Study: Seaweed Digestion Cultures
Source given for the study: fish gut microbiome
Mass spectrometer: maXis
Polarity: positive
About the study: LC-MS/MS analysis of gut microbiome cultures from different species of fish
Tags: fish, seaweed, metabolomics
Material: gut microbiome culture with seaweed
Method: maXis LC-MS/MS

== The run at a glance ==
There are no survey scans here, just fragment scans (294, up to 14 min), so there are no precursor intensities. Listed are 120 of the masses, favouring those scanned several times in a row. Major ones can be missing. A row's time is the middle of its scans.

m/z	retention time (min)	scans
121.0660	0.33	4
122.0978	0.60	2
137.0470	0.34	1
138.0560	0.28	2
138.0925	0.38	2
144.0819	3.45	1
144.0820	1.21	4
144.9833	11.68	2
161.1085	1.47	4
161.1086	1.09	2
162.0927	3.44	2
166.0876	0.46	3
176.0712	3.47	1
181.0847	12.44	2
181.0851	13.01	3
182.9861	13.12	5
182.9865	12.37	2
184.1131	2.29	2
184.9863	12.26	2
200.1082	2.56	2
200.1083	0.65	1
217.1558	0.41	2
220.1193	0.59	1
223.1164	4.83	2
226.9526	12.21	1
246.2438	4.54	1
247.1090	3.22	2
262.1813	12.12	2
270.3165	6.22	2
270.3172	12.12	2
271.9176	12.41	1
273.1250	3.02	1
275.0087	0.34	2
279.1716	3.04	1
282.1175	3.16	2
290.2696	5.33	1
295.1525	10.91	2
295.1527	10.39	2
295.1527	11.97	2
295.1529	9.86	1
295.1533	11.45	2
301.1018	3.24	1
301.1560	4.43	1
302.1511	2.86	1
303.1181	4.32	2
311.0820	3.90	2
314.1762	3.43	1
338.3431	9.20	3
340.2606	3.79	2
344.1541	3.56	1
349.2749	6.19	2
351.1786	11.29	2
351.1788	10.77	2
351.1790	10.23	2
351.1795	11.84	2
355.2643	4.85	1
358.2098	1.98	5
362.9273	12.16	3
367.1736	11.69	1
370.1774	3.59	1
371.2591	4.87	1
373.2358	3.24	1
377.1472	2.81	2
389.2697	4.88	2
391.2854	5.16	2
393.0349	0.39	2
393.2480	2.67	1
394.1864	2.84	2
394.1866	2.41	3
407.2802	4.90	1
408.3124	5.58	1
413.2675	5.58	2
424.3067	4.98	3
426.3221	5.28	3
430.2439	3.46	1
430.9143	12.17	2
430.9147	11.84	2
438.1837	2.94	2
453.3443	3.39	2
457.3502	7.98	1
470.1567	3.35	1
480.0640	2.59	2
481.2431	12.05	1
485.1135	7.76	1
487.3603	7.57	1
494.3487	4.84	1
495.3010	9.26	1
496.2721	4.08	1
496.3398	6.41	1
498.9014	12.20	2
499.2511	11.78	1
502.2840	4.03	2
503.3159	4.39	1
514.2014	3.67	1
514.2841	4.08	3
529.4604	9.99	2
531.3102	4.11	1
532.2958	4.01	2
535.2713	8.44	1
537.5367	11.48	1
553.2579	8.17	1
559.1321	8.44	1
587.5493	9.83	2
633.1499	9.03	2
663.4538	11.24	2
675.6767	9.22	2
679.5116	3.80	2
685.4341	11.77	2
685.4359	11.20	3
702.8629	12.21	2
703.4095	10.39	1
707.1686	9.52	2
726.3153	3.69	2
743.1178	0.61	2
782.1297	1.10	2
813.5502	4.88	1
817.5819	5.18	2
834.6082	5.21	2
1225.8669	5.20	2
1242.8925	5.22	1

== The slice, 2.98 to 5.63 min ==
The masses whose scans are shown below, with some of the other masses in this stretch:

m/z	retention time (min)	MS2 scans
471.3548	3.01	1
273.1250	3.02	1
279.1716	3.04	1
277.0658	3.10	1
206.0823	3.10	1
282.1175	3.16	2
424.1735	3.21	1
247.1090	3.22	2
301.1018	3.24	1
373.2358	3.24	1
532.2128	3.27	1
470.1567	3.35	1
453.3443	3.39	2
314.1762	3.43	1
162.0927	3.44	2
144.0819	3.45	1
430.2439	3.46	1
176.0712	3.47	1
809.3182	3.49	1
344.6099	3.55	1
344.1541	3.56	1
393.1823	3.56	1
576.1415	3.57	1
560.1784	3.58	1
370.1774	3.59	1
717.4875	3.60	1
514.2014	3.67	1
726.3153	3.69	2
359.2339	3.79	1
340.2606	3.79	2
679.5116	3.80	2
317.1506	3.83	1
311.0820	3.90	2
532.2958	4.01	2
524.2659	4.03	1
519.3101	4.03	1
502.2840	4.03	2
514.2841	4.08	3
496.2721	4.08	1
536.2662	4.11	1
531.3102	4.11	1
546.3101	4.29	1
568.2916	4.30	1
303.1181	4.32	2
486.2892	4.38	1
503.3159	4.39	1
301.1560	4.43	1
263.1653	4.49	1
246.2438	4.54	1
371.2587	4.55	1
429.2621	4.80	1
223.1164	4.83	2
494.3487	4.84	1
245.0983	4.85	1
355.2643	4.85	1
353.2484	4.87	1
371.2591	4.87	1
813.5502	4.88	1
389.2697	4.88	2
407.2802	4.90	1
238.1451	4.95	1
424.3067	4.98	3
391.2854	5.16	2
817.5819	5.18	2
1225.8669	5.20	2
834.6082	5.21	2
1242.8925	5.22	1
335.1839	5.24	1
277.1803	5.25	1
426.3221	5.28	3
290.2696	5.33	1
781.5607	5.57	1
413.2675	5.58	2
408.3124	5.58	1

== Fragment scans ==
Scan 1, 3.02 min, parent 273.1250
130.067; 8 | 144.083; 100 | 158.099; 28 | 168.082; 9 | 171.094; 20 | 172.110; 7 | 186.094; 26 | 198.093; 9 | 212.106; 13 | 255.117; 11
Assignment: C15H17N2O3+; most likely C15H16N2O3 as [M+H]+. No structure assigned. Estimated probability 0.83.
Assigned peaks:
- m/z 255.117 C15H15N2O2+ (H2O lost)
- m/z 212.106 C14H14NO+ (CH3NO2 lost)
- m/z 198.093 C13H12NO+ (C2H5NO2 lost)
- m/z 186.094 C12H12NO+ (C3H5NO2 lost)
- m/z 171.094 C11H11N2+
- m/z 168.082 C12H10N+
- m/z 158.099 C11H12N+
- m/z 144.083 C10H10N+
- m/z 130.067 C9H8N+

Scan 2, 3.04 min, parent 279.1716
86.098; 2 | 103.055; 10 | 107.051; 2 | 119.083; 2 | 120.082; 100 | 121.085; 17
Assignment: [M+H]+ of C15H22N2O3; a weak lead is 2-[[(2S)-2-amino-3-phenylpropanoyl]amino]hexanoic acid, CCCCC(NC(=O)C(N)Cc1ccccc1)C(=O)O or something close to it. Estimated probability 0.52. Likely class: Carboxylic acids and derivatives.
Assigned peaks:
- m/z 120.082 C8H10N+
- m/z 103.055 C8H7+

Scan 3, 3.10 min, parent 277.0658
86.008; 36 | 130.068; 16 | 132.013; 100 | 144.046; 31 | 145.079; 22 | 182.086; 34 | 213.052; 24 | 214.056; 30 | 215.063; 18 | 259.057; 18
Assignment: Tentative composition C13H13N2O3S+. Estimated probability 0.56.
Structure candidates for C13H12N2O3S [M+H]+, most likely first:
- O=C(O)C1CSC(C(=O)c2c[nH]c3ccccc23)N1 (in silico), p=0.19
- other, p=0.81
Assigned peaks:
- m/z 259.057 C13H11N2O2S+ (H2O lost)
- m/z 213.052 C12H9N2S+ (CH2O2 + H2O lost)
- m/z 144.046 C9H6NO+
- m/z 132.013 C4H6NO2S+
- m/z 86.008 C3H4NS+

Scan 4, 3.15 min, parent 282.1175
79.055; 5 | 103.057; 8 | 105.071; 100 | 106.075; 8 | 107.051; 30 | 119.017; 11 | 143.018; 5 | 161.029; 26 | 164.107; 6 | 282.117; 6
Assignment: Candidate ion formulas, none certain: C14H20NO3S+, score 0.64. Top candidate: [M+H]+ of C14H19NO3S. Assuming C14H20NO3S+: peaks explained: 164.107 C10H14NO+, 161.029 C6H9O3S+, 143.018 C6H7O2S+, 119.017 C4H7O2S+, 107.051 C7H7O+, 105.071 C8H9+, 79.055 C6H7+.

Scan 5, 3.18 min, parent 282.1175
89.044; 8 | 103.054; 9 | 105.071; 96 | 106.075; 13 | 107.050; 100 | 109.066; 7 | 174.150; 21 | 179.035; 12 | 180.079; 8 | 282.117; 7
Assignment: Candidate ion formulas, none certain: C14H20NO3S+, score 0.31.

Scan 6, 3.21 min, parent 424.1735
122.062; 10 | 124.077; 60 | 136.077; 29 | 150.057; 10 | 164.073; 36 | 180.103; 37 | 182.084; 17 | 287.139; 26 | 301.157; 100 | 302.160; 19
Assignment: Candidate ion formulas, none certain: C19H26N3O8+, score 0.20.

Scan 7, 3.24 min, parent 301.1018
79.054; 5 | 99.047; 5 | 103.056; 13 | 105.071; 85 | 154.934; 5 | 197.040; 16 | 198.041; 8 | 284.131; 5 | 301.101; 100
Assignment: Candidate ion formulas, none certain: C12H17N2O7+, score 0.15.

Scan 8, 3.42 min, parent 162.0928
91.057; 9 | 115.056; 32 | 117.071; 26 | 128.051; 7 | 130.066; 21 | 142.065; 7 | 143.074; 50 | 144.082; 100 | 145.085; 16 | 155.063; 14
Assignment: [M+H]+ of C10H11NO, probably Indole-3-ethanol, OCCc1c[nH]c2ccccc12. Estimated probability 0.77. Likely class: Indoles and derivatives.
Structure candidates for C10H11NO [M+H]+, most likely first:
- Indole-3-ethanol, OCCc1c[nH]c2ccccc12, p=0.77
- other, p=0.23
Assigned peaks:
- m/z 144.082 C10H10N+ (H2O lost)
- m/z 130.066 C9H8N+ indolylmethyl (quinolinium)
- m/z 128.051 C9H6N+
- m/z 117.071 C9H9+ (CH3NO lost)
- m/z 115.056 C9H7+ (CH5NO lost)

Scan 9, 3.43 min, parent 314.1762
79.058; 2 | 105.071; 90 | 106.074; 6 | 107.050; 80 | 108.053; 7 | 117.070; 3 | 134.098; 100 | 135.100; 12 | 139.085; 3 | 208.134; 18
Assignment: The ion is C19H24NO3+. Estimated probability 0.99.
Assigned peaks:
- m/z 208.134 C12H18NO2+
- m/z 134.098 C9H12N+
- m/z 107.050 C7H7O+
- m/z 105.071 C8H9+

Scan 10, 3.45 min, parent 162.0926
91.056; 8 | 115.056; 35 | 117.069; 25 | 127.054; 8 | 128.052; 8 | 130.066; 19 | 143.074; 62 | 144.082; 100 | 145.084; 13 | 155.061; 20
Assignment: [M+H]+ of C10H11NO, probably Indole-3-ethanol, OCCc1c[nH]c2ccccc12. Estimated probability 0.77.
Structure candidates for C10H11NO [M+H]+, most likely first:
- Indole-3-ethanol, OCCc1c[nH]c2ccccc12, p=0.77
- other, p=0.23
Assigned peaks:
- m/z 144.082 C10H10N+ (H2O lost)
- m/z 130.066 C9H8N+ indolylmethyl (quinolinium)
- m/z 128.052 C9H6N+
- m/z 127.054 C10H7+ (H2O + NH3 lost)
- m/z 117.069 C9H9+ (CH3NO lost)
- m/z 115.056 C9H7+ (CH5NO lost)
- m/z 91.056 C7H7+ (C3H5NO lost)

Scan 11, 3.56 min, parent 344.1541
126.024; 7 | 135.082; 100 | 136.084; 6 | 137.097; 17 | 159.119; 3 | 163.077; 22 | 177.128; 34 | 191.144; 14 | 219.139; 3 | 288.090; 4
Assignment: Tentative composition C16H26NO5S+. Estimated probability 0.84.
Assigned peaks:
- m/z 191.144 C13H19O+
- m/z 177.128 C12H17O+
- m/z 163.077 C10H11O2+
- m/z 137.097 C9H13O+
- m/z 135.082 C9H11O+
- m/z 126.024 C2H8NO3S+

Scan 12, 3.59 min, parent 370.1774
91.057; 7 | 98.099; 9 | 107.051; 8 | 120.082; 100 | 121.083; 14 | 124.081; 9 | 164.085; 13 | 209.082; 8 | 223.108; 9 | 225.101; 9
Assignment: Tentative composition C20H24N3O4+. Estimated probability 0.66.
Assigned peaks:
- m/z 223.108 C11H15N2O3+
- m/z 209.082 C11H13O4+
- m/z 120.082 C8H10N+
- m/z 107.051 C7H7O+
- m/z 91.057 C7H7+

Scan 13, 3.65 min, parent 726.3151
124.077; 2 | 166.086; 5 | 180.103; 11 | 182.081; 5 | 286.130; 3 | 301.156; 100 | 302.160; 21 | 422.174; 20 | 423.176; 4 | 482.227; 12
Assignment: Candidate ion formulas, none certain: C38H48NO13+, score 0.13.

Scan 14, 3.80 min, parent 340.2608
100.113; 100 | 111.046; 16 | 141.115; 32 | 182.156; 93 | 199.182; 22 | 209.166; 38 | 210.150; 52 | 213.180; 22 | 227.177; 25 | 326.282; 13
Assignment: Tentative composition C18H34N3O3+. Estimated probability 0.61.
Structure candidates for C18H33N3O3 [M+H]+, most likely first:
- O=C1CCCCCNC(=O)CCCCC(=O)NCCCCCCN1 (in silico), p=0.23
- other, p=0.77
Assigned peaks:
- m/z 227.177 C12H23N2O2+
- m/z 210.150 C12H20NO2+
- m/z 209.166 C12H21N2O+
- m/z 199.182 C11H23N2O+
- m/z 182.156 C11H20NO+
- m/z 111.046 C6H7O2+
- m/z 100.113 C6H14N+

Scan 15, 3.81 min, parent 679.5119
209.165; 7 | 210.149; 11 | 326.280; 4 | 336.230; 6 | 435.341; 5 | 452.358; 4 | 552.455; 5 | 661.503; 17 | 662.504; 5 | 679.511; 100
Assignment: [M+H]+ of C36H66N6O6; best candidate, uncertain: O=C1CCCCC(=O)NCCCCCCNC(=O)CCCCC(=O)NCCCCCCNC(=O)CCCCC(=O)NCCCCCCN1. Estimated probability 0.58.
Structure candidates for C36H66N6O6 [M+H]+, most likely first:
- O=C1CCCCC(=O)NCCCCCCNC(=O)CCCCC(=O)NCCCCCCNC(=O)CCCCC(=O)NCCCCCCN1, p=0.58
- other, p=0.42
Assigned peaks:
- m/z 679.511 C36H67N6O6+ (precursor)
- m/z 661.503 C36H65N6O5+ (H2O lost)
- m/z 452.358 C24H46N5O3+
- m/z 326.280 C18H36N3O2+
- m/z 209.165 C12H21N2O+

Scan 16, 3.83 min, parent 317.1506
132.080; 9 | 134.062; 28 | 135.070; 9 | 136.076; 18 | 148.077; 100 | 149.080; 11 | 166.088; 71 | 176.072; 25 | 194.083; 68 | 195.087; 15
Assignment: C17H21N2O4+; most likely C17H20N2O4 as [M+H]+. No structure assigned. Estimated probability 0.86.
Structure candidates for C17H20N2O4 [M+H]+, most likely first:
- Cc1c(C=O)[nH]c(Cc2[nH]c(C=O)c(C)c2CCC(=O)O)c1C (in silico), p=0.13
- Cc1c(C=O)[nH]c(Cc2[nH]c(C=O)c(CCC(=O)O)c2C)c1C (in silico), p=0.03
- other, p=0.84
Assigned peaks:
- m/z 194.083 C10H12NO3+
- m/z 176.072 C10H10NO2+
- m/z 166.088 C9H12NO2+
- m/z 148.077 C9H10NO+
- m/z 136.076 C8H10NO+
- m/z 134.062 C8H8NO+
- m/z 132.080 C9H10N+

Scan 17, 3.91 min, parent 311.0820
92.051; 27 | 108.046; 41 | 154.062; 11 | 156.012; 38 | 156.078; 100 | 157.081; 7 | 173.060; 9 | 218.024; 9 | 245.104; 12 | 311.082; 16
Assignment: [M+H]+ of C12H14N4O4S, probably Sulfadimethoxine, COc1cc(NS(=O)(=O)c2ccc(N)cc2)nc(OC)n1. Estimated probability 0.79. Likely class: Benzene and substituted derivatives.
Structure candidates for C12H14N4O4S [M+H]+, most likely first:
- Sulfadimethoxine, COc1cc(NS(=O)(=O)c2ccc(N)cc2)nc(OC)n1, p=0.79
- sulphamoprine, COc1cc(OC)nc(NS(=O)(=O)c2ccc(N)cc2)n1, p=0.09
- Sulfadoxine, COc1ncnc(NS(=O)(=O)c2ccc(N)cc2)c1OC, p=0.05
- other, p=0.07
Assigned peaks:
- m/z 311.082 C12H15N4O4S+ (precursor)
- m/z 245.104 C12H13N4O2+ (H2O2S lost)
- m/z 218.024 C6H8N3O4S+ (piece *S(=O)(=O)Nc1cc(OC)nc(OC)n1)
- m/z 156.078 C6H10N3O2+ (piece *Nc1cc(OC)nc(OC)n1)
- m/z 156.012 C6H6NO2S+ (piece *S(=O)(=O)c1ccc(N)cc1)
- m/z 154.062 C6H8N3O2+ (piece *Nc1cc(OC)nc(OC)n1)
- m/z 108.046 C6H6NO+
- m/z 92.051 C6H6N+ (piece *c1ccc(N)cc1)

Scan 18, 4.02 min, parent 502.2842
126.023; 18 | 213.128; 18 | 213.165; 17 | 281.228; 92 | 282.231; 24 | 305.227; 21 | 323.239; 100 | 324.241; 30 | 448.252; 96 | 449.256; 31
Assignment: [M+H]+ of C25H43NO7S; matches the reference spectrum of CC(CC(=O)NCCS(=O)(=O)O)C1CCC2C3C(O)CC4CC(O)CCC4(C)C3CC(O)C12C. No standard was run, so an isomer is possible.
Assigned peaks:
- m/z 448.252 C25H38NO4S+ (3 H2O lost)
- m/z 323.239 C23H31O+
- m/z 305.227 C23H29+
- m/z 213.165 C16H21+
- m/z 213.128 C15H17O+
- m/z 126.023 C2H8NO3S+

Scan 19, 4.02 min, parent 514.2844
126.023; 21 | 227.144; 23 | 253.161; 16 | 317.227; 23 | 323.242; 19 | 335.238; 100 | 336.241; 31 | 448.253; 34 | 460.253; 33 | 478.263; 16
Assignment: C26H44NO7S+; most likely C26H43NO7S as [M+H]+. No structure assigned. Estimated probability 0.92.
Structure candidates for C26H43NO7S [M+H]+, most likely first:
- 7-oxo-taurodeoxycholate, CC(CCC(=O)NCCS(=O)(=O)O)C1CCC2C3C(=O)CC4CC(O)CCC4(C)C3CC(O)C12C, p=0.49
- CC(CCC(=O)NCCS(=O)(=O)O)C1CCC23C4C(CC(O)C12C)C1(C)CCC(O)CC1CC43O, p=0.03
- other, p=0.48
Assigned peaks:
- m/z 478.263 C26H40NO5S+ (2 H2O lost)
- m/z 460.253 C26H38NO4S+ (3 H2O lost)
- m/z 448.253 C25H38NO4S+
- m/z 335.238 C24H31O+
- m/z 317.227 C24H29+
- m/z 253.161 C18H21O+
- m/z 227.144 C16H19O+
- m/z 126.023 C2H8NO3S+

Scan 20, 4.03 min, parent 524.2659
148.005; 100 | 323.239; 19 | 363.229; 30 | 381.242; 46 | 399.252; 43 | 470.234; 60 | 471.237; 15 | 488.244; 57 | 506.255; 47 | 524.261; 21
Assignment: Elutes with scan 18, and the two masses fit one molecule, C25H43NO7S, as [M+H]+ there and [M+Na]+ here. [M+Na]+ of C25H43NO7S; a weak lead is CC(CC(=O)NCCS(=O)(=O)O)C1CCC2C3C(O)CC4CC(O)CCC4(C)C3CC(O)C12C or something close to it. Estimated probability 0.70. Likely class: Steroids and steroid derivatives.
Assigned peaks:
- m/z 506.255 C25H41NNaO6S+ (H2O lost)

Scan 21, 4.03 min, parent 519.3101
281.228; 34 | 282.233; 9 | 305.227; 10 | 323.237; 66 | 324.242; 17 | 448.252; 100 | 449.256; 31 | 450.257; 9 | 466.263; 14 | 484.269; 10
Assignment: Appears at about the same time as scan 18, and the two masses fit one molecule, C25H43NO7S, as [M+H]+ there and [M+NH4]+ here. [M+NH4]+ of C25H43NO7S; probably CC(CC(=O)NCCS(=O)(=O)O)C1CCC2C3C(O)CC4CC(O)CCC4(C)C3CC(O)C12C or a near isomer. Estimated probability 0.83.
Structure candidates for C25H43NO7S [M+NH4]+, most likely first:
- CC(CC(=O)NCCS(=O)(=O)O)C1CCC2C3C(O)CC4CC(O)CCC4(C)C3CC(O)C12C, p=0.13
- other, p=0.87
Assigned peaks:
- m/z 466.263 C25H40NO5S+ (2 H2O + NH3 lost)
- m/z 281.228 C21H29+

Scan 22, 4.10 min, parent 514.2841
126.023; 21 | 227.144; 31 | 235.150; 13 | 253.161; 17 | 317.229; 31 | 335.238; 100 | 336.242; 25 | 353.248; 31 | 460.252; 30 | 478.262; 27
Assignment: [M+H]+ of C26H43NO7S, probably 7-oxo-taurodeoxycholate, CC(CCC(=O)NCCS(=O)(=O)O)C1CCC2C3C(=O)CC4CC(O)CCC4(C)C3CC(O)C12C. Estimated probability 0.70. Likely class: Steroids and steroid derivatives.
Structure candidates for C26H43NO7S [M+H]+, most likely first:
- 7-oxo-taurodeoxycholate, CC(CCC(=O)NCCS(=O)(=O)O)C1CCC2C3C(=O)CC4CC(O)CCC4(C)C3CC(O)C12C, p=0.70
- other, p=0.30
Assigned peaks:
- m/z 478.262 C26H40NO5S+ (2 H2O lost)
- m/z 460.252 C26H38NO4S+ (3 H2O lost)
- m/z 353.248 C24H33O2+
- m/z 335.238 C24H31O+
- m/z 253.161 C18H21O+
- m/z 235.150 C18H19+
- m/z 227.144 C16H19O+
- m/z 126.023 C2H8NO3S+

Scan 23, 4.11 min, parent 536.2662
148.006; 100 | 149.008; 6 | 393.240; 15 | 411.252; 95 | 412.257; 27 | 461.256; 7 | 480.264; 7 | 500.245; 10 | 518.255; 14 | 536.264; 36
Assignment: Elutes with scan 22, and the two masses fit one molecule, C26H43NO7S, as [M+H]+ there and [M+Na]+ here. Going by this scan only: [M+Na]+ of C26H43NO7S; a weak lead is CC(CCC(=O)NCCS(=O)(=O)O)C1CCC2C3C(O)CC4CC(O)CCC4(C)C3CC(=O)C12C or something close to it. Estimated probability 0.61. Likely class: Steroids and steroid derivatives.
Assigned peaks:
- m/z 536.264 C26H43NNaO7S+ (precursor)
- m/z 518.255 C26H41NNaO6S+ (H2O lost)
- m/z 411.252 C24H36NaO4+

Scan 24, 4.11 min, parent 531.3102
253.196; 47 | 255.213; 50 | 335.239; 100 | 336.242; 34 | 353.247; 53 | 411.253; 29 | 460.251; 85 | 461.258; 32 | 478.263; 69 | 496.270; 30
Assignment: Comes out with scan 22, and the two masses fit one molecule, C26H43NO7S, as [M+H]+ there and [M+NH4]+ here. The ion is then C26H47N2O7S+.
Structure candidates for C26H43NO7S [M+NH4]+, most likely first:
- 7-oxo-taurodeoxycholate, CC(CCC(=O)NCCS(=O)(=O)O)C1CCC2C3C(=O)CC4CC(O)CCC4(C)C3CC(O)C12C, p=0.48
- other, p=0.52
Assigned peaks:
- m/z 478.263 C26H40NO5S+ (2 H2O + NH3 lost)
- m/z 461.258 C23H41O7S+ (C3H6N2 lost)
- m/z 460.251 C26H38NO4S+

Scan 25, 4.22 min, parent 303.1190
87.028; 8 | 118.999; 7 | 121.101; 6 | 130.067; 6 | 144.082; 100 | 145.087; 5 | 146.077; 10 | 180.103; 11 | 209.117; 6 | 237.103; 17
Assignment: Candidate ion formulas, none certain: C12H19N2O7+, score 0.42.

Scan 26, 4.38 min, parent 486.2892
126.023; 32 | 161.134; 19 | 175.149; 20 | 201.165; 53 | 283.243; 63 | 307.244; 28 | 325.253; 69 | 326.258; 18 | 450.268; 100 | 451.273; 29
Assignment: Level 2: C25H43NO6S | [M+H]+ | CC(CC(=O)NCCS(=O)(=O)O)C1CCC2C3C(O)CC4CC(O)CCC4(C)C3CCC12C.
Assigned peaks:
- m/z 450.268 C25H40NO4S+ (2 H2O lost)
- m/z 325.253 C23H33O+
- m/z 307.244 C23H31+
- m/z 283.243 C21H31+
- m/z 201.165 C15H21+
- m/z 175.149 C13H19+
- m/z 161.134 C12H17+
- m/z 126.023 C2H8NO3S+

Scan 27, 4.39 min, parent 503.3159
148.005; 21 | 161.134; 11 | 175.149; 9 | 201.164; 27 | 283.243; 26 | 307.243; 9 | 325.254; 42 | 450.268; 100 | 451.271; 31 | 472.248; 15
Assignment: Comes out with scan 26, and together they fit one molecule, C25H43NO6S, as [M+H]+ there and [M+NH4]+ here. [M+NH4]+ of C25H43NO6S; probably CC(CC(=O)NCCS(=O)(=O)O)C1CCC2C3C(O)CC4CC(O)CCC4(C)C3CCC12C or a near isomer. Estimated probability 0.73.
Structure candidates for C25H43NO6S [M+NH4]+, most likely first:
- CC(CC(=O)NCCS(=O)(=O)O)C1CCC2C3C(O)CC4CC(O)CCC4(C)C3CCC12C, p=0.31
- CC(CC(=O)NCCS(=O)(=O)O)C1CCC2C1C(C)CC1C2C(O)CC2CC(O)CCC21C, p=0.07
- other, p=0.62
Assigned peaks:
- m/z 450.268 C25H40NO4S+ (2 H2O + NH3 lost)
- m/z 283.243 C16H31N2O2+
- m/z 201.164 C15H21+
- m/z 175.149 C13H19+
- m/z 161.134 C12H17+

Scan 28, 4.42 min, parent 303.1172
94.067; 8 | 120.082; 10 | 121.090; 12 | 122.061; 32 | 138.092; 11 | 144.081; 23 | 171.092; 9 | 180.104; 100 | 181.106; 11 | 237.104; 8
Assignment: Low-mass fragments fit 120.082 C8H10N+, 94.067 C6H8N+.

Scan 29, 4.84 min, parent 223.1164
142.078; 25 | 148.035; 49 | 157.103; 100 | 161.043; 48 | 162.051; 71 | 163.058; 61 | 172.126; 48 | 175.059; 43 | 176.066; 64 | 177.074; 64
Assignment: Tentative composition C13H19OS+. Estimated probability 0.69.
Assigned peaks:
- m/z 177.074 C11H13S+ (C2H6O lost)
- m/z 175.059 C11H11S+
- m/z 163.058 C10H11S+ (C3H8O lost)
- m/z 161.043 C10H9S+
- m/z 157.103 C12H13+

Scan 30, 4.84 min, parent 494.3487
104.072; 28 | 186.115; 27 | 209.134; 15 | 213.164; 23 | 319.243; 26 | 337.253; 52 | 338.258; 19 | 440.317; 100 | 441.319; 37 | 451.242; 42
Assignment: [M+H]+ of C28H47NO6; a weak lead is CCOC(=O)CNC(=O)CCC(C)C1CCC2C3C(O)CC4CC(O)CCC4(C)C3CC(O)C12C or something close to it. Estimated probability 0.51.
Structure candidates for C28H47NO6 [M+H]+, most likely first:
- CCOC(=O)CNC(=O)CCC(C)C1CCC2C3C(O)CC4CC(O)CCC4(C)C3CC(O)C12C, p=0.31
- other, p=0.69
Assigned peaks:
- m/z 440.317 C28H42NO3+ (3 H2O lost)
- m/z 213.164 C16H21+
- m/z 209.134 C16H17+
- m/z 186.115 C9H16NO3+
- m/z 104.072 C4H10NO2+

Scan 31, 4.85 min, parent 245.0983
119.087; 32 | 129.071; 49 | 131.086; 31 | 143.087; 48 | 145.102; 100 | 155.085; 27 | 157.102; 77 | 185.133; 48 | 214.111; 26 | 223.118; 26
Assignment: Candidate ion formulas, none certain: C15H17OS+, score 0.44.

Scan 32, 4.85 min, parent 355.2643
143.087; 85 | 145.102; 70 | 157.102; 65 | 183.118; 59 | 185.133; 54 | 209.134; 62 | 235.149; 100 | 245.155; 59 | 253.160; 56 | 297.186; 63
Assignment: The ion is C24H35O2+. Estimated probability 0.92.
Structure candidates for C24H38O4 [M+H-2H2O]+, most likely first:
- Apocholic acid, CC(CCC(=O)O)C1CCC2=C3CCC4CC(O)CCC4(C)C3CC(O)C21C, p=0.10
- 3a,7k-chenodeoxy-cholic-acid, CC(CCC(=O)O)C1CCC2C3C(=O)CC4CC(O)CCC4(C)C3CCC12C, p=0.06
- other, p=0.84
Assigned peaks:
- m/z 297.186 C20H25O2+ (C4H10 lost)
- m/z 253.160 C18H21O+
- m/z 245.155 C16H21O2+
- m/z 209.134 C16H17+
- m/z 185.133 C14H17+
- m/z 183.118 C14H15+
- m/z 157.102 C12H13+
- m/z 145.102 C11H13+
- m/z 143.087 C11H11+

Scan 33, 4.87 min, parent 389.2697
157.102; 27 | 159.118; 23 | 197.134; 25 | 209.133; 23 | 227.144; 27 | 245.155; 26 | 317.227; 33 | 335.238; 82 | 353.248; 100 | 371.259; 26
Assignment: The ion is C24H37O4+. Estimated probability 1.00. Likely class: Steroids and steroid derivatives. Possibly formed in the source.
Assigned peaks:
- m/z 371.259 C24H35O3+ (H2O lost)
- m/z 353.248 C24H33O2+ (2 H2O lost)
- m/z 335.238 C24H31O+ (3 H2O lost)
- m/z 317.227 C24H29+
- m/z 245.155 C16H21O2+
- m/z 227.144 C16H19O+
- m/z 209.133 C16H17+
- m/z 197.134 C15H17+
- m/z 159.118 C12H15+
- m/z 157.102 C12H13+

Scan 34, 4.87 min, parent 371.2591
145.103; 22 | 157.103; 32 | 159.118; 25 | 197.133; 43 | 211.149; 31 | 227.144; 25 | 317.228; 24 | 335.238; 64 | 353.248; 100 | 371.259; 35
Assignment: Tentative composition C24H35O3+. Possibly formed in the source. Estimated probability 0.71.
Assigned peaks:
- m/z 371.259 C24H35O3+ (precursor)
- m/z 353.248 C24H33O2+ (H2O lost)
- m/z 335.238 C24H31O+ (2 H2O lost)
- m/z 317.228 C24H29+ (3 H2O lost)
- m/z 227.144 C16H19O+
- m/z 211.149 C16H19+
- m/z 197.133 C15H17+
- m/z 159.118 C12H15+
- m/z 157.103 C12H13+
- m/z 145.103 C11H13+

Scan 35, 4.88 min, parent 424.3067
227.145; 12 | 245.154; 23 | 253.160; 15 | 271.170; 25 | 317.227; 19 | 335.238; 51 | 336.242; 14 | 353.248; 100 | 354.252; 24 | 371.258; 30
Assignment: [M+NH4]+ of C24H38O5; best candidate, uncertain: 7-Ketodeoxycholic acid, CC(CCC(=O)O)C1CCC2C3C(=O)CC4CC(O)CCC4(C)C3CC(O)C12C. Estimated probability 0.66. Likely class: Steroids and steroid derivatives.
Structure candidates for C24H38O5 [M+NH4]+, most likely first:
- 7-Ketodeoxycholic acid, CC(CCC(=O)O)C1CCC2C3C(=O)CC4CC(O)CCC4(C)C3CC(O)C12C, p=0.66
- other, p=0.34
Assigned peaks:
- m/z 371.258 C24H35O3+ (2 H2O + NH3 lost)
- m/z 353.248 C24H33O2+
- m/z 335.238 C24H31O+
- m/z 227.145 C16H19O+

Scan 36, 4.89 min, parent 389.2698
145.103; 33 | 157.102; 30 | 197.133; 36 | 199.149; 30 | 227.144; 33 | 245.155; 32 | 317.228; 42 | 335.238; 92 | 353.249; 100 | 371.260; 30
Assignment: The ion is C24H37O4+. This ion alone may not settle the call. Estimated probability 0.96.
Assigned peaks:
- m/z 371.260 C24H35O3+ (H2O lost)
- m/z 353.249 C24H33O2+ (2 H2O lost)
- m/z 335.238 C24H31O+ (3 H2O lost)
- m/z 317.228 C24H29+
- m/z 245.155 C16H21O2+
- m/z 227.144 C16H19O+
- m/z 199.149 C15H19+
- m/z 197.133 C15H17+
- m/z 157.102 C12H13+
- m/z 145.103 C11H13+

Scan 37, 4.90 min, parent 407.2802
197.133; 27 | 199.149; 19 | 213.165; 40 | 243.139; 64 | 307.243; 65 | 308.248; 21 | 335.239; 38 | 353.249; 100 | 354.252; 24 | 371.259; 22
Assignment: Elutes with scan 35, and together they fit one molecule, C24H38O5, as [M+NH4]+ there and [M+H]+ here. Going by this scan only: 3-alpha-7-beta-12-keto, C24H38O5, [M+H]+, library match (level 2). SMILES CC(CCC(=O)O)C1CCC2C3C(O)CC4CC(O)CCC4(C)C3CC(=O)C12C. Class: Lipids and lipid-like molecules > Steroids and steroid derivatives.
Assigned peaks:
- m/z 371.259 C24H35O3+ (2 H2O lost)
- m/z 353.249 C24H33O2+ (3 H2O lost)
- m/z 335.239 C24H31O+
- m/z 307.243 C23H31+
- m/z 213.165 C16H21+
- m/z 199.149 C15H19+
- m/z 197.133 C15H17+

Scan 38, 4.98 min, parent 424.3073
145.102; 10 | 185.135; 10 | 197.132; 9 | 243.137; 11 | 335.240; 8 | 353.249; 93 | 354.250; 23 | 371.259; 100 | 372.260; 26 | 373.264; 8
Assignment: Comes out with scan 37, and together they fit one molecule, C24H38O5, as [M+H]+ there and [M+NH4]+ here. So this ion is probably C24H42NO5+.
Structure candidates for C24H38O5 [M+NH4]+, most likely first:
- 3-alpha-7-beta-12-keto, CC(CCC(=O)O)C1CCC2C3C(O)CC4CC(O)CCC4(C)C3CC(=O)C12C, p=0.28
- 7-Ketodeoxycholic acid, CC(CCC(=O)O)C1CCC2C3C(=O)CC4CC(O)CCC4(C)C3CC(O)C12C, p=0.10
- 3beta,7alpha,12alpha-Trihydroxychol-5-en-24-oic Acid, CC(CCC(=O)O)C1CCC2C3C(O)C=C4CC(O)CCC4(C)C3CC(O)C12C, p=0.06
- 3-Dehydrocholic acid, CC(CCC(=O)O)C1CCC2C3C(O)CC4CC(=O)CCC4(C)C3CC(O)C12C, p=0.04
- other, p=0.52
Assigned peaks:
- m/z 371.259 C24H35O3+ (2 H2O + NH3 lost)
- m/z 353.249 C24H33O2+
- m/z 335.240 C24H31O+
- m/z 197.132 C15H17+
- m/z 185.135 C14H17+
- m/z 145.102 C11H13+

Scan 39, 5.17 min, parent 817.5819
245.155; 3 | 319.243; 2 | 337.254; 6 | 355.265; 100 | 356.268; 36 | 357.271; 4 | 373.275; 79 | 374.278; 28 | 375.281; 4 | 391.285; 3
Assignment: Tentative composition C48H81O10+. Estimated probability 0.72.
Assigned peaks:
- m/z 373.275 C24H37O3+
- m/z 355.265 C24H35O2+
- m/z 337.254 C24H33O+

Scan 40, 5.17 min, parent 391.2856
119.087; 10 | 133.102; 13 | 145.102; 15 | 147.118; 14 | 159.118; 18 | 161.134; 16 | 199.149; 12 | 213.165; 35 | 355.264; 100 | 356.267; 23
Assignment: cholic acid, C24H40O5, [M+H-H2O]+, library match (level 2). SMILES CC(CCC(=O)O)C1CCC2C3C(O)CC4CC(O)CCC4(C)C3CC(O)C12C Alternative with the same formula: CC(CCC(=O)O)C1CCC2(O)C3C(O)CC4CC(O)CCC4(C)C3CCC12C.
Assigned peaks:
- m/z 355.264 C24H35O2+ (2 H2O lost)
- m/z 213.165 C16H21+
- m/z 199.149 C15H19+
- m/z 161.134 C12H17+
- m/z 159.118 C12H15+
- m/z 147.118 C11H15+
- m/z 145.102 C11H13+
- m/z 133.102 C10H13+
- m/z 119.087 C9H11+

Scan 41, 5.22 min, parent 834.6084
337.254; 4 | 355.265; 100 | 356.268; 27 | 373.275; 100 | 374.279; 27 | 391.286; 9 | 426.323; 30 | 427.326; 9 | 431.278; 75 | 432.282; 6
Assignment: Comes out with scan 40, and together they fit one molecule, C24H40O5, as [M+H-H2O]+ there and [2M+NH4]+ here. The ion is then C48H84NO10+.
Assigned peaks:
- m/z 391.286 C24H39O4+
- m/z 373.275 C24H37O3+
- m/z 355.265 C24H35O2+

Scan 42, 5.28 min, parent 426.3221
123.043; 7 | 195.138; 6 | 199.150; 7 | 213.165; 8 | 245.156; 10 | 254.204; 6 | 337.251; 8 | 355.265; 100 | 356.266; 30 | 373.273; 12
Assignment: Tentative: cholic acid (C24H40O5, [M+NH4]+), C1CC(O)CC2CC(O)C3C(CC(O)C4(C)C(C(C)CCC(=O)O)CCC34)C12C, or a close isomer.
Assigned peaks:
- m/z 373.273 C24H37O3+ (2 H2O + NH3 lost)
- m/z 355.265 C24H35O2+
- m/z 337.251 C24H33O+
- m/z 213.165 C16H21+
- m/z 199.150 C15H19+

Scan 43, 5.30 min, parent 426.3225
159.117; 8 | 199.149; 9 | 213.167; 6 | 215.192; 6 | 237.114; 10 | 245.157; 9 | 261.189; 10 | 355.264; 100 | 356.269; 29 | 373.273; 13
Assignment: cholic acid, CC(CCC(=O)O)C1CCC2C3C(O)CC4CC(O)CCC4(C)C3CC(O)C12C or a close isomer (C24H40O5, [M+NH4]+). Estimated probability 0.94. Likely class: Steroids and steroid derivatives.
Structure candidates for C24H40O5 [M+NH4]+, most likely first:
- cholic acid, CC(CCC(=O)O)C1CCC2C3C(O)CC4CC(O)CCC4(C)C3CC(O)C12C, p=0.43
- Muricholic acid, CC(CCC(=O)O)C1CCC2C3C(O)C(O)C4CC(O)CCC4(C)C3CCC12C, p=0.10
- CC(CCC(=O)O)C1C(O)CC2C3C(O)CC4CCCCC4(C)C3CC(O)C21C, p=0.07
- CC(CCC(=O)O)C1CC(O)C2C3CCC4CC(O)CCC4(C)C3C(O)CC12C, p=0.05
- 1,3,12-Trihydroxycholan-24-oic acid, CC(CCC(=O)O)C1CCC2C3CCC4CC(O)CC(O)C4(C)C3CC(O)C12C, p=0.04
- other, p=0.31
Assigned peaks:
- m/z 373.273 C24H37O3+ (2 H2O + NH3 lost)
- m/z 355.264 C24H35O2+
- m/z 213.167 C16H21+
- m/z 199.149 C15H19+
- m/z 159.117 C12H15+

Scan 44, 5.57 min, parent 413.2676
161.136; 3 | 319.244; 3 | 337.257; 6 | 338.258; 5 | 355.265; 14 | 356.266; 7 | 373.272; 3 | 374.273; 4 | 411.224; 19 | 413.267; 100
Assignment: The ion is C24H38NaO4+. Estimated probability 1.00.
Assigned peaks:
- m/z 413.267 C24H38NaO4+ (precursor)
- m/z 337.257 C24H33O+

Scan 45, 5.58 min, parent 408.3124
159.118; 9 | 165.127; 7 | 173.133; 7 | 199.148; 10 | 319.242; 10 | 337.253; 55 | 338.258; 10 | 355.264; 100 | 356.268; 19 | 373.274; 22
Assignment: [M+NH4]+ of C24H38O4; a weak lead is 7alpha-hydroxy-3-oxo-5beta-cholan-24-oate, CC(CCC(=O)O)C1CCC2C3C(O)CC4CC(=O)CCC4(C)C3CCC12C or something close to it. Estimated probability 0.67. Likely class: Steroids and steroid derivatives.
Assigned peaks:
- m/z 373.274 C24H37O3+ (H2O + NH3 lost)
- m/z 355.264 C24H35O2+ (2 H2O + NH3 lost)
- m/z 337.253 C24H33O+
- m/z 319.242 C24H31+
- m/z 199.148 C15H19+
- m/z 173.133 C13H17+
- m/z 165.127 C11H17O+
- m/z 159.118 C12H15+

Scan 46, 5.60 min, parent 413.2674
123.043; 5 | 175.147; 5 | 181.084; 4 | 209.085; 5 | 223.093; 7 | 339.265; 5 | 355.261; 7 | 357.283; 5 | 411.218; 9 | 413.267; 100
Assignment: Comes out with scan 45, and together they fit one molecule, C24H38O4, as [M+NH4]+ there and [M+Na]+ here. The ion is then C24H38NaO4+.
Assigned peaks:
- m/z 413.267 C24H38NaO4+ (precursor)
- m/z 355.261 C22H36NaO2+ (C2H2O2 lost)
- m/z 339.265 C22H36NaO+ (C2H2O3 lost)
- m/z 223.093 C10H16NaO4+
- m/z 209.085 C11H13O4+
- m/z 181.084 C8H14NaO3+
- m/z 123.043 C5H8NaO2+

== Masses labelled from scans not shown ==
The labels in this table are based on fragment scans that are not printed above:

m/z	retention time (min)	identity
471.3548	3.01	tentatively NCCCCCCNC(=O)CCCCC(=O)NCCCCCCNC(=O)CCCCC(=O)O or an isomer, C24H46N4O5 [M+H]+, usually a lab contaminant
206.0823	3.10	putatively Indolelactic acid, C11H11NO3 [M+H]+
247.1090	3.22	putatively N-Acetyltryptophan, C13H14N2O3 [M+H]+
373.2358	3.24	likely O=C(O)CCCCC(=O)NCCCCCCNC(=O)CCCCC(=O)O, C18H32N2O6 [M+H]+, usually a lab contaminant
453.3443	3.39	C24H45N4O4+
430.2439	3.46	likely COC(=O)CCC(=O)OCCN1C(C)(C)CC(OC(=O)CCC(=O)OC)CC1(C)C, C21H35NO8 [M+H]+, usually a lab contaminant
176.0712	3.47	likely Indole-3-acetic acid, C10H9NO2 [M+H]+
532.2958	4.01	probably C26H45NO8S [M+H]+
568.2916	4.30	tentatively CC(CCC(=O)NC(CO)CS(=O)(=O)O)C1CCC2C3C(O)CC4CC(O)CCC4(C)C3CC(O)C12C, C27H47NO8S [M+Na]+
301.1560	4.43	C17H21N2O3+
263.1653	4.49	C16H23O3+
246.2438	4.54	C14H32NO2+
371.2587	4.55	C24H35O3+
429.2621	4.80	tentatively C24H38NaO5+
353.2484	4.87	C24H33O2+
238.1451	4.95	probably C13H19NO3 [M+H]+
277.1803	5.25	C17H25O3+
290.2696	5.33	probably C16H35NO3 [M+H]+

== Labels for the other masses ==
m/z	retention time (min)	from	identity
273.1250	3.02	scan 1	probably C15H16N2O3 [M+H]+
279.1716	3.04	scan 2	tentatively 2-[[(2S)-2-amino-3-phenylpropanoyl]amino]hexanoic acid or an isomer, C15H22N2O3 [M+H]+
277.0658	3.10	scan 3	tentatively C13H13N2O3S+
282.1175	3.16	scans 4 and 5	unknown
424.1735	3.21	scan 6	unknown
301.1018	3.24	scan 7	unknown
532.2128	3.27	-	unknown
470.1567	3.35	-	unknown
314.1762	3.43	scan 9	C19H24NO3+
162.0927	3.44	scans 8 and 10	likely Indole-3-ethanol, C10H11NO [M+H]+
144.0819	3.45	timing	probably [M+H-H2O]+ of the molecule that gives 162.0927 (likely Indole-3-ethanol)
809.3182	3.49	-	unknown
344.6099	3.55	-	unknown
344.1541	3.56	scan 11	tentatively C16H26NO5S+
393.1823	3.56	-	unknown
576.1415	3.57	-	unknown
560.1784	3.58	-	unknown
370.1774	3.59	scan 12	tentatively C20H24N3O4+
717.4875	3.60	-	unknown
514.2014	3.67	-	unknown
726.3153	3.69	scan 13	unknown
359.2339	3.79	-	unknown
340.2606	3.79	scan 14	tentatively C18H34N3O3+
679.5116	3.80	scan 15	tentatively O=C1CCCCC(=O)NCCCCCCNC(=O)CCCCC(=O)NCCCCCCNC(=O)CCCCC(=O)NCCCCCCN1, C36H66N6O6 [M+H]+, usually a lab contaminant
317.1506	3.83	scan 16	probably C17H20N2O4 [M+H]+
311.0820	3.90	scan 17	likely Sulfadimethoxine, C12H14N4O4S [M+H]+, often an added standard
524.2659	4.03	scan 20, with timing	probably [M+Na]+ of the molecule that gives 502.2840 (C25H43NO7S)
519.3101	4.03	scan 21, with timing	probably [M+NH4]+ of the molecule that gives 502.2840 (C25H43NO7S)
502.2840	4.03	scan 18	putatively CC(CC(=O)NCCS(=O)(=O)O)C1CCC2C3C(O)CC4CC(O)CCC4(C)C3CC(O)C12C, C25H43NO7S [M+H]+
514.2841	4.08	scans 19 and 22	likely 7-oxo-taurodeoxycholate, C26H43NO7S [M+H]+
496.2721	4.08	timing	probably [M+H-H2O]+ of the molecule that gives 514.2841 (likely 7-oxo-taurodeoxycholate)
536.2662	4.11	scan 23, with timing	tentatively CC(CCC(=O)NCCS(=O)(=O)O)C1CCC2C3C(O)CC4CC(O)CCC4(C)C3CC(=O)C12C or an isomer, C26H43NO7S [M+Na]+, though it may just be [M+Na]+ of the molecule that gives 514.2841 (likely 7-oxo-taurodeoxycholate)
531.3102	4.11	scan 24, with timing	probably [M+NH4]+ of the molecule that gives 514.2841 (likely 7-oxo-taurodeoxycholate)
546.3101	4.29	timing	probably [M+H]+ of the molecule that gives 568.2916 (C27H47NO8S)
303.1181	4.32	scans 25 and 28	unknown
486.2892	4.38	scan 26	putatively CC(CC(=O)NCCS(=O)(=O)O)C1CCC2C3C(O)CC4CC(O)CCC4(C)C3CCC12C, C25H43NO6S [M+H]+
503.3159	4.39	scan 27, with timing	probably [M+NH4]+ of the molecule that gives 486.2892 (C25H43NO6S)
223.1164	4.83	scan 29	tentatively C13H19OS+
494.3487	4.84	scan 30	tentatively CCOC(=O)CNC(=O)CCC(C)C1CCC2C3C(O)CC4CC(O)CCC4(C)C3CC(O)C12C or an isomer, C28H47NO6 [M+H]+
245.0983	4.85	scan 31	unknown
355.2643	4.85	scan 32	C24H35O2+
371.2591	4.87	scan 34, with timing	probably [M+H-2H2O]+ of the molecule that gives 407.2802 (putatively 3-alpha-7-beta-12-keto)
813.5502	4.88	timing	probably [2M+H]+ of the molecule that gives 407.2802 (putatively 3-alpha-7-beta-12-keto)
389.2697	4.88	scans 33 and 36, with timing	probably [M+H-H2O]+ of the molecule that gives 407.2802 (putatively 3-alpha-7-beta-12-keto)
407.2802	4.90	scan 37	putatively 3-alpha-7-beta-12-keto, C24H38O5 [M+H]+
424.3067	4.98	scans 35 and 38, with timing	tentatively 7-Ketodeoxycholic acid, C24H38O5 [M+NH4]+, though it may just be [M+NH4]+ of the molecule that gives 407.2802 (putatively 3-alpha-7-beta-12-keto)
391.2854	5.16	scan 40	putatively cholic acid or an isomer, C24H40O5 [M+H-H2O]+
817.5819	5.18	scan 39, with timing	probably [2M+H]+ of the molecule that gives 391.2854 (putatively cholic acid or an isomer)
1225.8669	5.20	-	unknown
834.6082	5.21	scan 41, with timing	probably [2M+NH4]+ of the molecule that gives 426.3221 (cholic acid or an isomer)
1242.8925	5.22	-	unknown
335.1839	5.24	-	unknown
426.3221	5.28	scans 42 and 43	cholic acid or an isomer, C24H40O5 [M+NH4]+
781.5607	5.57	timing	probably [2M+H]+ of the molecule that gives 408.3124 (tentatively 7alpha-hydroxy-3-oxo-5beta-cholan-24-oate or an isomer)
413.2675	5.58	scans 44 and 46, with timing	probably [M+Na]+ of the molecule that gives 408.3124 (tentatively 7alpha-hydroxy-3-oxo-5beta-cholan-24-oate or an isomer)
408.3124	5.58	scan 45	tentatively 7alpha-hydroxy-3-oxo-5beta-cholan-24-oate or an isomer, C24H38O4 [M+NH4]+

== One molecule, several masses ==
- At 3.44 min, 2 masses probably come from one molecule, likely Indole-3-ethanol (C10H11NO): 162.0927 [M+H]+ and 144.0819 [M+H-H2O]+.
- At 4.03 min, 3 masses probably come from one molecule, putatively CC(CC(=O)NCCS(=O)(=O)O)C1CCC2C3C(O)CC4CC(O)CCC4(C)C3CC(O)C12C (C25H43NO7S): 502.2840 [M+H]+, 524.2659 [M+Na]+ and 519.3101 [M+NH4]+.
- At 4.08 min, 3 masses probably come from one molecule, likely 7-oxo-taurodeoxycholate (C26H43NO7S): 514.2841 [M+H]+, 531.3102 [M+NH4]+ and 496.2721 [M+H-H2O]+.
- At 4.30 min, 2 masses probably come from one molecule, tentatively CC(CCC(=O)NC(CO)CS(=O)(=O)O)C1CCC2C3C(O)CC4CC(O)CCC4(C)C3CC(O)C12C (C27H47NO8S): 568.2916 [M+Na]+ and 546.3101 [M+H]+.
- At 4.38 min, 2 masses probably come from one molecule, putatively CC(CC(=O)NCCS(=O)(=O)O)C1CCC2C3C(O)CC4CC(O)CCC4(C)C3CCC12C (C25H43NO6S): 486.2892 [M+H]+ and 503.3159 [M+NH4]+.
- At 4.90 min, 4 masses probably come from one molecule, putatively 3-alpha-7-beta-12-keto (C24H38O5): 407.2802 [M+H]+, 389.2697 [M+H-H2O]+, 371.2591 [M+H-2H2O]+ and 813.5502 [2M+H]+.
- At 5.16 min, 2 masses probably come from one molecule, putatively cholic acid or an isomer (C24H40O5): 391.2854 [M+H-H2O]+ and 817.5819 [2M+H]+.
- At 5.28 min, 2 masses probably come from one molecule, cholic acid or an isomer (C24H40O5): 426.3221 [M+NH4]+ and 834.6082 [2M+NH4]+.
- At 5.58 min, 3 masses probably come from one molecule, tentatively 7alpha-hydroxy-3-oxo-5beta-cholan-24-oate or an isomer (C24H38O4): 408.3124 [M+NH4]+, 413.2675 [M+Na]+ and 781.5607 [2M+H]+.